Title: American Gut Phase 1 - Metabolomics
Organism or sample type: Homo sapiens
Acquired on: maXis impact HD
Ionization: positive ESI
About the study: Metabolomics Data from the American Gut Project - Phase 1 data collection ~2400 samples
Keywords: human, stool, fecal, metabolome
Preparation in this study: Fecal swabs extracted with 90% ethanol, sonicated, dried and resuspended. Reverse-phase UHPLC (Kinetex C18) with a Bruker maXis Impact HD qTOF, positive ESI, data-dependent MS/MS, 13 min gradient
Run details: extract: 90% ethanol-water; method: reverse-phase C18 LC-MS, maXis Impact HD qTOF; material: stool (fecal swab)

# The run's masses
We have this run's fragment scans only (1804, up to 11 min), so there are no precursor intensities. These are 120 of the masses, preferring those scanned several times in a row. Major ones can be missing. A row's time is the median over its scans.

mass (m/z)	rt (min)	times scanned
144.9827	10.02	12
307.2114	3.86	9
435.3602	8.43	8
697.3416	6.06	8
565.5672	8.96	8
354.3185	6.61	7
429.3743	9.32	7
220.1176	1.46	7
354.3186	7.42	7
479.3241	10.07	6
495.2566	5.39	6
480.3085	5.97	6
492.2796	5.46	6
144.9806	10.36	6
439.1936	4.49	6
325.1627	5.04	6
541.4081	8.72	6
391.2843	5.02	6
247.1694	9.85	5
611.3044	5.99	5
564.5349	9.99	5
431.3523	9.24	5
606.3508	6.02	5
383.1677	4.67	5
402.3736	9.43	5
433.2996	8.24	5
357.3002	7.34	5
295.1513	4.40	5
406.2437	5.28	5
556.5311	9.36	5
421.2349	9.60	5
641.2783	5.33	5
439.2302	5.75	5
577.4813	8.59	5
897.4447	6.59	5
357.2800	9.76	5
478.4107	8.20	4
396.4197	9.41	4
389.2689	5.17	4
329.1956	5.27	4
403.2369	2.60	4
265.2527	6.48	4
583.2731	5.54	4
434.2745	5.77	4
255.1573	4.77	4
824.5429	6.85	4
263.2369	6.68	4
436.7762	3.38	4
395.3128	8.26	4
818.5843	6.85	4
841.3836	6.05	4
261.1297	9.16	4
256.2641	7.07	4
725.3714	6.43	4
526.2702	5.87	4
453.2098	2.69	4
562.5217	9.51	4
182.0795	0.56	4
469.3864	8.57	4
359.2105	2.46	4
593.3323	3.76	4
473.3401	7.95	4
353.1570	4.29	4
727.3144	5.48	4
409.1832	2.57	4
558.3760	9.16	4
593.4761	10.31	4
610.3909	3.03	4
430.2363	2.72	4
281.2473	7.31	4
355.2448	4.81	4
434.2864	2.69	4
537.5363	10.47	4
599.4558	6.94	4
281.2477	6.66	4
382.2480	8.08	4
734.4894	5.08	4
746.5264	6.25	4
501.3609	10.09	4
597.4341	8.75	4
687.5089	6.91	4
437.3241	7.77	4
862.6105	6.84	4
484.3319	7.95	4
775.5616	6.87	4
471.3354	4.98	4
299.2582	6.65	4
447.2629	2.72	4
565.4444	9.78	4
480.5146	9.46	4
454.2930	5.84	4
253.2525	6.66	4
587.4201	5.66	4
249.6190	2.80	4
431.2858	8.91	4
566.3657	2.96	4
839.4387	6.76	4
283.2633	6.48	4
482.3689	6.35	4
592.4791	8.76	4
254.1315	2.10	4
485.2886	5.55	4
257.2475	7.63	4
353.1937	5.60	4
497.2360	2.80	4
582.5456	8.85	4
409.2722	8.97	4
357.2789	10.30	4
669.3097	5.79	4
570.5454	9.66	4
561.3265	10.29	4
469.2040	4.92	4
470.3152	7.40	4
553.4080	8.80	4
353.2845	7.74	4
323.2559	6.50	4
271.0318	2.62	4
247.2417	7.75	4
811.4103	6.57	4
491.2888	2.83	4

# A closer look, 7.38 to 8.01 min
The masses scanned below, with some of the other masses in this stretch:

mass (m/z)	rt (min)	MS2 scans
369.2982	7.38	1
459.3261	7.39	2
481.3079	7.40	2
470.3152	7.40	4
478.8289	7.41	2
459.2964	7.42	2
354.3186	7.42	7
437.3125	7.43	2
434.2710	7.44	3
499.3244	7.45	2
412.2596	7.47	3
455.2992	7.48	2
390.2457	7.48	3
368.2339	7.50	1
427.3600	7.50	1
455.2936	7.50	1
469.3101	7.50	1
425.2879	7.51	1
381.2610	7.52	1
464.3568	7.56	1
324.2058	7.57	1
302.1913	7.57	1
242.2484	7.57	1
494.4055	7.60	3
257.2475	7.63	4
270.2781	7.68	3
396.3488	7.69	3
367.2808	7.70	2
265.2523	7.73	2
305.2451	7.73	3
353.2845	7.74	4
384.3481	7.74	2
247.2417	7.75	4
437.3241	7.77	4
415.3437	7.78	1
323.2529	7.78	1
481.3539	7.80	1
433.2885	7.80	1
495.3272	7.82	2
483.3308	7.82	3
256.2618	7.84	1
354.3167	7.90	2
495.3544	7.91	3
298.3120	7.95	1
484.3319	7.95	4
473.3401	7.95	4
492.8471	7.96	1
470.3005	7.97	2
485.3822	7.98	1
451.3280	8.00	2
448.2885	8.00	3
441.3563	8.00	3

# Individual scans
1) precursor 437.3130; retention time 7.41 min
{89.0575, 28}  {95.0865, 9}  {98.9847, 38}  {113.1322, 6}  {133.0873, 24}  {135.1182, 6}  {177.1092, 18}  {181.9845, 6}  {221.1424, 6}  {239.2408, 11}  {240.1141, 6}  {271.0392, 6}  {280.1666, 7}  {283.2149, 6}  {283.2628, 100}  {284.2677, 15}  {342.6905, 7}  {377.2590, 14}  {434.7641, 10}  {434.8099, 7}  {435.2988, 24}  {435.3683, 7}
Ion formula probably C28H41N2O2+. This scan alone may not settle the call.

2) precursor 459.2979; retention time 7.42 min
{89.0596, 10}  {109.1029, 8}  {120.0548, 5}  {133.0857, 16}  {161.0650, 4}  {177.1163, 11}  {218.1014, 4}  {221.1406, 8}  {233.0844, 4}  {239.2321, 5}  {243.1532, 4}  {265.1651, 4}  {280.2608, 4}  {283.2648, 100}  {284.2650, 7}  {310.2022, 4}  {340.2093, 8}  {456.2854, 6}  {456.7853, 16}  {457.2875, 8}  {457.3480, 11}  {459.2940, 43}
Ion formula probably C28H40N2NaO2+. This ion alone may not settle the call.

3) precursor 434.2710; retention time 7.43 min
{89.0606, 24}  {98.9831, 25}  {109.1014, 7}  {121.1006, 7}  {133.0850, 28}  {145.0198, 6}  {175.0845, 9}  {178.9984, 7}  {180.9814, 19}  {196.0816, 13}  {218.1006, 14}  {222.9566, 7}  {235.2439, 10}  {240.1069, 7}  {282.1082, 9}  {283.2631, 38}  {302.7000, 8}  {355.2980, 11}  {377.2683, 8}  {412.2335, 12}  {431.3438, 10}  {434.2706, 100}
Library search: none. No confident formula. Low-mass fragments fit 121.1006 C9H13+, 109.1014 C8H13+.

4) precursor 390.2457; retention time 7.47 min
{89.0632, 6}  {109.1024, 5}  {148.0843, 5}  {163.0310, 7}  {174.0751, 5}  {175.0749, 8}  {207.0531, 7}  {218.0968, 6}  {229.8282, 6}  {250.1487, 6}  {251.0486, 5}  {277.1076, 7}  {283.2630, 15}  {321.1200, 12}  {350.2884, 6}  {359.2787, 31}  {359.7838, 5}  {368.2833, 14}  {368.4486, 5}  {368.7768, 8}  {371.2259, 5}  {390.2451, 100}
Ion formula probably C23H36NO2S+. This scan alone may not settle the call.

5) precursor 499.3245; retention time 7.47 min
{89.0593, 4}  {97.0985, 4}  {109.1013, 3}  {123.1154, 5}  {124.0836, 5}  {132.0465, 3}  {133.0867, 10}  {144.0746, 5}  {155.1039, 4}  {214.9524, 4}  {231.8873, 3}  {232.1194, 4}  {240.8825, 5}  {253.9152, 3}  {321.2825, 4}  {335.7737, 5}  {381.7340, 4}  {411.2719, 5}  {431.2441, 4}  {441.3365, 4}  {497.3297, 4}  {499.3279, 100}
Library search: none. No confident formula. Low-mass fragments fit 109.1013 C8H13+, 89.0593 C4H9O2+.

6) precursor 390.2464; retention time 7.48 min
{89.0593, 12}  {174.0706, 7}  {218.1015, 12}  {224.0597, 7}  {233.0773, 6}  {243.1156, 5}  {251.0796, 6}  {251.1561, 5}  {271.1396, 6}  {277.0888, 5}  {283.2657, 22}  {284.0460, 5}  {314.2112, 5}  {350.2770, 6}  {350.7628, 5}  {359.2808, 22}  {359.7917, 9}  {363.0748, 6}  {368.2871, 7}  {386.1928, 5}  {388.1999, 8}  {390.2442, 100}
Ion formula probably C23H36NO2S+. This scan alone may not settle the call.

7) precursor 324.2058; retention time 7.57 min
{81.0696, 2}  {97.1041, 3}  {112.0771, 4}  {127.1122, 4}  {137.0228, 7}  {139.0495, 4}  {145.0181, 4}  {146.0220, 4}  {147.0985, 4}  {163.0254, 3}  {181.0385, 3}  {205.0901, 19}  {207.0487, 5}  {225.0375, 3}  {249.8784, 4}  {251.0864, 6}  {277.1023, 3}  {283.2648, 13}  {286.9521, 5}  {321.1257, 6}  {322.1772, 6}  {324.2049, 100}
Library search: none. No confident formula. Low-mass fragments fit 127.1122 C8H15O+, 81.0696 C6H9+.

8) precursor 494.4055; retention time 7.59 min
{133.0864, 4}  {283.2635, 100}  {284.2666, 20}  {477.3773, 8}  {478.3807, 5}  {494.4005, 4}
Ion formula C26H56NO7+; adduct and structure open. Some main peaks are unassigned, so the spectrum may be mixed.

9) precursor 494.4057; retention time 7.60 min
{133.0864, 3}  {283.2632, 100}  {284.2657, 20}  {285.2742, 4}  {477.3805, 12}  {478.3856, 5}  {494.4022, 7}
Ion formula C26H56NO7+; adduct and structure open. Some main peaks are unassigned, so the spectrum may be mixed.

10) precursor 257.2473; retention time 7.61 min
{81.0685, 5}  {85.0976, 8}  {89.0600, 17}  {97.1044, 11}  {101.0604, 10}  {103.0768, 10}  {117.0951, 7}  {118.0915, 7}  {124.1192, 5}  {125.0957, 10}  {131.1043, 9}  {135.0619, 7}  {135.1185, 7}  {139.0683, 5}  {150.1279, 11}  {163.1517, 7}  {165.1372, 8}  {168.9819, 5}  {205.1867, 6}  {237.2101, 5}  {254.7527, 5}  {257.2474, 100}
Ion formula C16H33O2+; adduct and structure open.

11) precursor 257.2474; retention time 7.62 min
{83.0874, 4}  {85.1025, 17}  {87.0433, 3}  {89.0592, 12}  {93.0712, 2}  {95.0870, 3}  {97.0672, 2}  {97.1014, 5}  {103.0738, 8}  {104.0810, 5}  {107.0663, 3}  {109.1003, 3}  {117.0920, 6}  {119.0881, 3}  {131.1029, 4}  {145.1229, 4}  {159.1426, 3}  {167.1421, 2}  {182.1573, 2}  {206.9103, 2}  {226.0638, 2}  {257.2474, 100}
Likely formula C16H32O2 ([M+H]+, ion C16H33O2+).

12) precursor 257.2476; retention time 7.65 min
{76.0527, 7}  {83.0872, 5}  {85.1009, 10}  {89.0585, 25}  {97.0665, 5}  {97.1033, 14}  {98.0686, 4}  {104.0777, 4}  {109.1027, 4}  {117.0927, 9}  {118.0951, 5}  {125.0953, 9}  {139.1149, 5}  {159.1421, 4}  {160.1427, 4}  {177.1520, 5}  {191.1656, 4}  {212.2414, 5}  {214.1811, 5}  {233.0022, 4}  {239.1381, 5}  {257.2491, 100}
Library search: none. No confident formula. Low-mass fragments fit 89.0585 C4H9O2+, 85.1009 C6H13+.

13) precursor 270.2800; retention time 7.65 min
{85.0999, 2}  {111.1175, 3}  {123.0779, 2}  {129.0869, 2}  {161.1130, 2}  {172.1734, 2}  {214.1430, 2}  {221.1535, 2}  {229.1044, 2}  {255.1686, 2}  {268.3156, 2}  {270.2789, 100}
Ion formula C17H36NO+; adduct and structure open. This scan alone may not settle the call.

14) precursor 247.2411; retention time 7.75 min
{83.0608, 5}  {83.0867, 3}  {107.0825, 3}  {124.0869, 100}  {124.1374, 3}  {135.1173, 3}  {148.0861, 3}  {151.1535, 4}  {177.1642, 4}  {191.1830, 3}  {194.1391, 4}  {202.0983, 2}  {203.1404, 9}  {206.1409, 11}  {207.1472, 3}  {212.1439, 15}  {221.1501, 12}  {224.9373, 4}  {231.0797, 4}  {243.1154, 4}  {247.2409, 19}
Ion formula probably C18H31+. This scan alone may not settle the call. Some main peaks are unassigned, so the spectrum may be mixed.

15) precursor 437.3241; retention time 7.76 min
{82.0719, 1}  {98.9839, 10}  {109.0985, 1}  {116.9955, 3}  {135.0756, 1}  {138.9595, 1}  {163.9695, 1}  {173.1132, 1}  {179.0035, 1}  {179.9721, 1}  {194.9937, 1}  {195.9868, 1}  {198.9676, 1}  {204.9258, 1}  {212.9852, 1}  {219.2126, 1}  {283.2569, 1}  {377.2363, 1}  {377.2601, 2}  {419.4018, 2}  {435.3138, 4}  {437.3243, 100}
Ion formula probably C24H46NaO5+. This ion alone may not settle the call.

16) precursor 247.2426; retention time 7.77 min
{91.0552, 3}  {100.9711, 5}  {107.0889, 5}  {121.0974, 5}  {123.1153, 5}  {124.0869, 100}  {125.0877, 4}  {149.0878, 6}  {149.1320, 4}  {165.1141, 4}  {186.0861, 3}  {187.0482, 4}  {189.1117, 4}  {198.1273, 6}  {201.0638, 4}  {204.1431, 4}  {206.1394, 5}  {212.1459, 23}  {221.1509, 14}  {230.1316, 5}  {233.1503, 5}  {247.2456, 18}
Ion formula probably C18H31+. This scan alone may not settle the call. Some main peaks are unassigned, so the spectrum may be mixed.

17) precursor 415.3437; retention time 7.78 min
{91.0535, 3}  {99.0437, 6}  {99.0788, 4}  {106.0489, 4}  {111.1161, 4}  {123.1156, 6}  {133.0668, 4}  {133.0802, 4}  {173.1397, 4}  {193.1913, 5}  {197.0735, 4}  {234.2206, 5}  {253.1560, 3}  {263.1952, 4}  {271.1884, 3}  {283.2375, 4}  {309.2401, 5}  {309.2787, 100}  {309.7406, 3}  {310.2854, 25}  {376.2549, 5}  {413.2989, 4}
Tentatively 2-[2-(2-hydroxyethoxy)ethoxy]ethyl (Z)-octadec-9-enoate, CCCCCCCCC=CCCCCCCCC(=O)OCCOCCOCCO or a related isomer (C24H46O5, [M+H]+). This scan alone may not settle the call.
Peaks:
- m/z 309.2787 C20H37O2+
- m/z 123.1156 C9H15+
- m/z 99.0437 C5H7O2+

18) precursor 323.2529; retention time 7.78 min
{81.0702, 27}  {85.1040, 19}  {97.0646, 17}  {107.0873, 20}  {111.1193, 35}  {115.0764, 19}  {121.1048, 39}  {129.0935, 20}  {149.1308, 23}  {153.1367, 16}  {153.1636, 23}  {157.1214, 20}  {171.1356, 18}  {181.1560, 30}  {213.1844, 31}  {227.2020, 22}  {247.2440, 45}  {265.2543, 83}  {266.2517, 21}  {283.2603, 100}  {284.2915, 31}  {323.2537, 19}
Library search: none. No confident formula. Low-mass fragments fit 153.1636 C11H21+, 81.0702 C6H9+.

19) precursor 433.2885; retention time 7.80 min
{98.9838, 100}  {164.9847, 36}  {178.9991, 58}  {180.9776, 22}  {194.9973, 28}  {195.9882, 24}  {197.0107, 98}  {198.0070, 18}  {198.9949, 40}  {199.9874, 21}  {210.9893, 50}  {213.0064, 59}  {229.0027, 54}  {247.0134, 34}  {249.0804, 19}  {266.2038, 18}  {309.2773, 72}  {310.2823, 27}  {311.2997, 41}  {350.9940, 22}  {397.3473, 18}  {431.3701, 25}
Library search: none. No confident formula.

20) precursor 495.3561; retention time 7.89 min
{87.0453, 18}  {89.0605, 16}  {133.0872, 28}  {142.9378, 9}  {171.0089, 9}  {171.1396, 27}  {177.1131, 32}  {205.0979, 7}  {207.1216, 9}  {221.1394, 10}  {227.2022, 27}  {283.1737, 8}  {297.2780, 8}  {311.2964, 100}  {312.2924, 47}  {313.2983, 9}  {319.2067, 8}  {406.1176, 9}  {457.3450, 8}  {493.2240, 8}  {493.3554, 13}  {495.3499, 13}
Ion formula probably C24H52N2O6P+. This scan alone may not settle the call.

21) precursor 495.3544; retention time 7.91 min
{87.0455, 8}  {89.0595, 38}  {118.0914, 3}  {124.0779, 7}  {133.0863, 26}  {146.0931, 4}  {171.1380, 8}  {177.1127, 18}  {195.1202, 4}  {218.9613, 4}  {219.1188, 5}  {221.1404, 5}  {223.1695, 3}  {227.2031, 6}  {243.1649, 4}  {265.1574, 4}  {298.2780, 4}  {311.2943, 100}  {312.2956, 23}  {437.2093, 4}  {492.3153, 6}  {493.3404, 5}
Ion formula probably C24H52N2O6P+. This scan alone may not settle the call.
Peaks:
- m/z 311.2943 C20H39O2+
- m/z 171.1380 C10H19O2+

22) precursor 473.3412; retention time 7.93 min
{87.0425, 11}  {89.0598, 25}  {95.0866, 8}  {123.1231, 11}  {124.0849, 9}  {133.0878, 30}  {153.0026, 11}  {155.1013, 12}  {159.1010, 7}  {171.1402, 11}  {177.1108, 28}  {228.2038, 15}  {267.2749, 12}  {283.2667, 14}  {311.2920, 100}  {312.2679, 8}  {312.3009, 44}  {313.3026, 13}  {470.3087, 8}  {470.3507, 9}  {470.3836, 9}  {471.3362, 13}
Ion formula probably C31H46NaO2+. This scan alone may not settle the call.

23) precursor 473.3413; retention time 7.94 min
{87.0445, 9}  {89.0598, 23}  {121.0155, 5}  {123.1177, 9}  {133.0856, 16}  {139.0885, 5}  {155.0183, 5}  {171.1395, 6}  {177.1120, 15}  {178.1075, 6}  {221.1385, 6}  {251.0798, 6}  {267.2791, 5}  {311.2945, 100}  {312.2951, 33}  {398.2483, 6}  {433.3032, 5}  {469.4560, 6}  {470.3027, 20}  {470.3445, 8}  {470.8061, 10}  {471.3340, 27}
Tentatively Phylloquinone, CC(=CCC1=C(C)C(=O)c2ccccc2C1=O)CCCC(C)CCCC(C)CCCC(C)C or a related isomer (C31H46O2, [M+Na]+). This scan alone may not settle the call.
Peaks:
- m/z 311.2945 C20H39O2+
- m/z 87.0445 C4H7O2+

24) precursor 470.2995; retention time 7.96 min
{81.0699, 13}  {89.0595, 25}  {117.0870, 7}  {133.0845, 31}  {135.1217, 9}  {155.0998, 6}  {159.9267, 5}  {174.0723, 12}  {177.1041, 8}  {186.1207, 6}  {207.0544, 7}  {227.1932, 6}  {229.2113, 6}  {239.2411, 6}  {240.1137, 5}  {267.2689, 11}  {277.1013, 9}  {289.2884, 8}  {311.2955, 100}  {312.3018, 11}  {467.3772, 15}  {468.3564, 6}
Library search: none. No confident formula. Low-mass fragments fit 89.0595 C4H9O2+, 81.0699 C6H9+.

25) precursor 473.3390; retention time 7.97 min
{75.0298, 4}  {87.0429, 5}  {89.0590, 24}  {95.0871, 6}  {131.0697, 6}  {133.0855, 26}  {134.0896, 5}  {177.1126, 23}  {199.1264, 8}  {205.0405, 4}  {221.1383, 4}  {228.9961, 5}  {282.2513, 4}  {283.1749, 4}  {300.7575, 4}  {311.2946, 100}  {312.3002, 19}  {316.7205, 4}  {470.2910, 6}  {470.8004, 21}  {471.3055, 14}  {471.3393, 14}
Tentatively Phylloquinone, CC(=CCC1=C(C)C(=O)c2ccccc2C1=O)CCCC(C)CCCC(C)CCCC(C)C or a related isomer (C31H46O2, [M+Na]+). This scan alone may not settle the call.
Peaks:
- m/z 311.2946 C20H39O2+

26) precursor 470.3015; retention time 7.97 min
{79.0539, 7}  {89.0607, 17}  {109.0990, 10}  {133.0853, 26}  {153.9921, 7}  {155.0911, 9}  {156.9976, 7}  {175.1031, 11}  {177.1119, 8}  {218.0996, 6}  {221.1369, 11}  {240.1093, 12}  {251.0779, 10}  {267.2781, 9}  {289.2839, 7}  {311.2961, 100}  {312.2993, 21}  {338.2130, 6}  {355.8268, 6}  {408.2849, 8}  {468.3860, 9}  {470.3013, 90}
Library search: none. No confident formula. Low-mass fragments fit 79.0539 C6H7+.

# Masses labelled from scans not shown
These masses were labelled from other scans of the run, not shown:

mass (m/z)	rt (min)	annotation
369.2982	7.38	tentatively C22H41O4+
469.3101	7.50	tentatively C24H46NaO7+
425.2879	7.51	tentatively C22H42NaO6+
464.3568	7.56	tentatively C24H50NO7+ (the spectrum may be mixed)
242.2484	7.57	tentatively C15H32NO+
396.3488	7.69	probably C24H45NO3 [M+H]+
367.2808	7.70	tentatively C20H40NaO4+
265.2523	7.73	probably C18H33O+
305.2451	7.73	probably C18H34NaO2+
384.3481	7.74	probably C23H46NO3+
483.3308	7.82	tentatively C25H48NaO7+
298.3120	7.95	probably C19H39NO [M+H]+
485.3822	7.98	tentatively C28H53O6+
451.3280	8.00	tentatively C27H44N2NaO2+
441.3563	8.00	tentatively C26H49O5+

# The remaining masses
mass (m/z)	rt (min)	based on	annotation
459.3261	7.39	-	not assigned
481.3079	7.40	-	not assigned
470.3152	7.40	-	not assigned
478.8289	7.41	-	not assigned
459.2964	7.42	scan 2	tentatively C28H40N2NaO2+
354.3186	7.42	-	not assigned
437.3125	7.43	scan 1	tentatively C28H41N2O2+
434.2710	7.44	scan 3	not assigned
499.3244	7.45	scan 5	not assigned
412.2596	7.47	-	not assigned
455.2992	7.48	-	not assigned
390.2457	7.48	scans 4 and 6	tentatively C23H36NO2S+
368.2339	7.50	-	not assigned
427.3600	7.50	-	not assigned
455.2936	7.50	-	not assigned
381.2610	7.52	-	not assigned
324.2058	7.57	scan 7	not assigned
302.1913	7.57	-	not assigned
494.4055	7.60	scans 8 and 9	probably C26H56NO7+ (the spectrum may be mixed)
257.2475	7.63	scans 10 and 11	probably C16H32O2 [M+H]+
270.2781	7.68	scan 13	probably C17H36NO+
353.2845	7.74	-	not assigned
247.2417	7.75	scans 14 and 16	tentatively C18H31+ (the spectrum may be mixed)
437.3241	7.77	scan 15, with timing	probably [M+Na]+ of the molecule that gives 415.3437 (C24H46O5), usually a lab contaminant
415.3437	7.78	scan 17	tentatively 2-[2-(2-hydroxyethoxy)ethoxy]ethyl (Z)-octadec-9-enoate or an isomer, C24H46O5 [M+H]+, usually a lab contaminant
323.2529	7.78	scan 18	not assigned
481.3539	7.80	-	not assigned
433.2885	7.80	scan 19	not assigned
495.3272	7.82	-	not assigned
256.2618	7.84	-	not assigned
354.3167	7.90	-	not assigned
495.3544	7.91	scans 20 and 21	tentatively C24H52N2O6P+
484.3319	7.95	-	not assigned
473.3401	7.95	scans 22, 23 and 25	tentatively Phylloquinone or an isomer, C31H46O2 [M+Na]+
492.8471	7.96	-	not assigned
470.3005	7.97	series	probably an ethoxylated polymer, one of a series with steps of C2H4O
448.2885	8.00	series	probably an ethoxylated polymer, one of a series with steps of C2H4O

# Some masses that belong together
- At 7.78 min, 2 masses probably come from one molecule, tentatively 2-[2-(2-hydroxyethoxy)ethoxy]ethyl (Z)-octadec-9-enoate or an isomer (C24H46O5), usually a lab contaminant: 415.3437 [M+H]+ and 437.3241 [M+Na]+.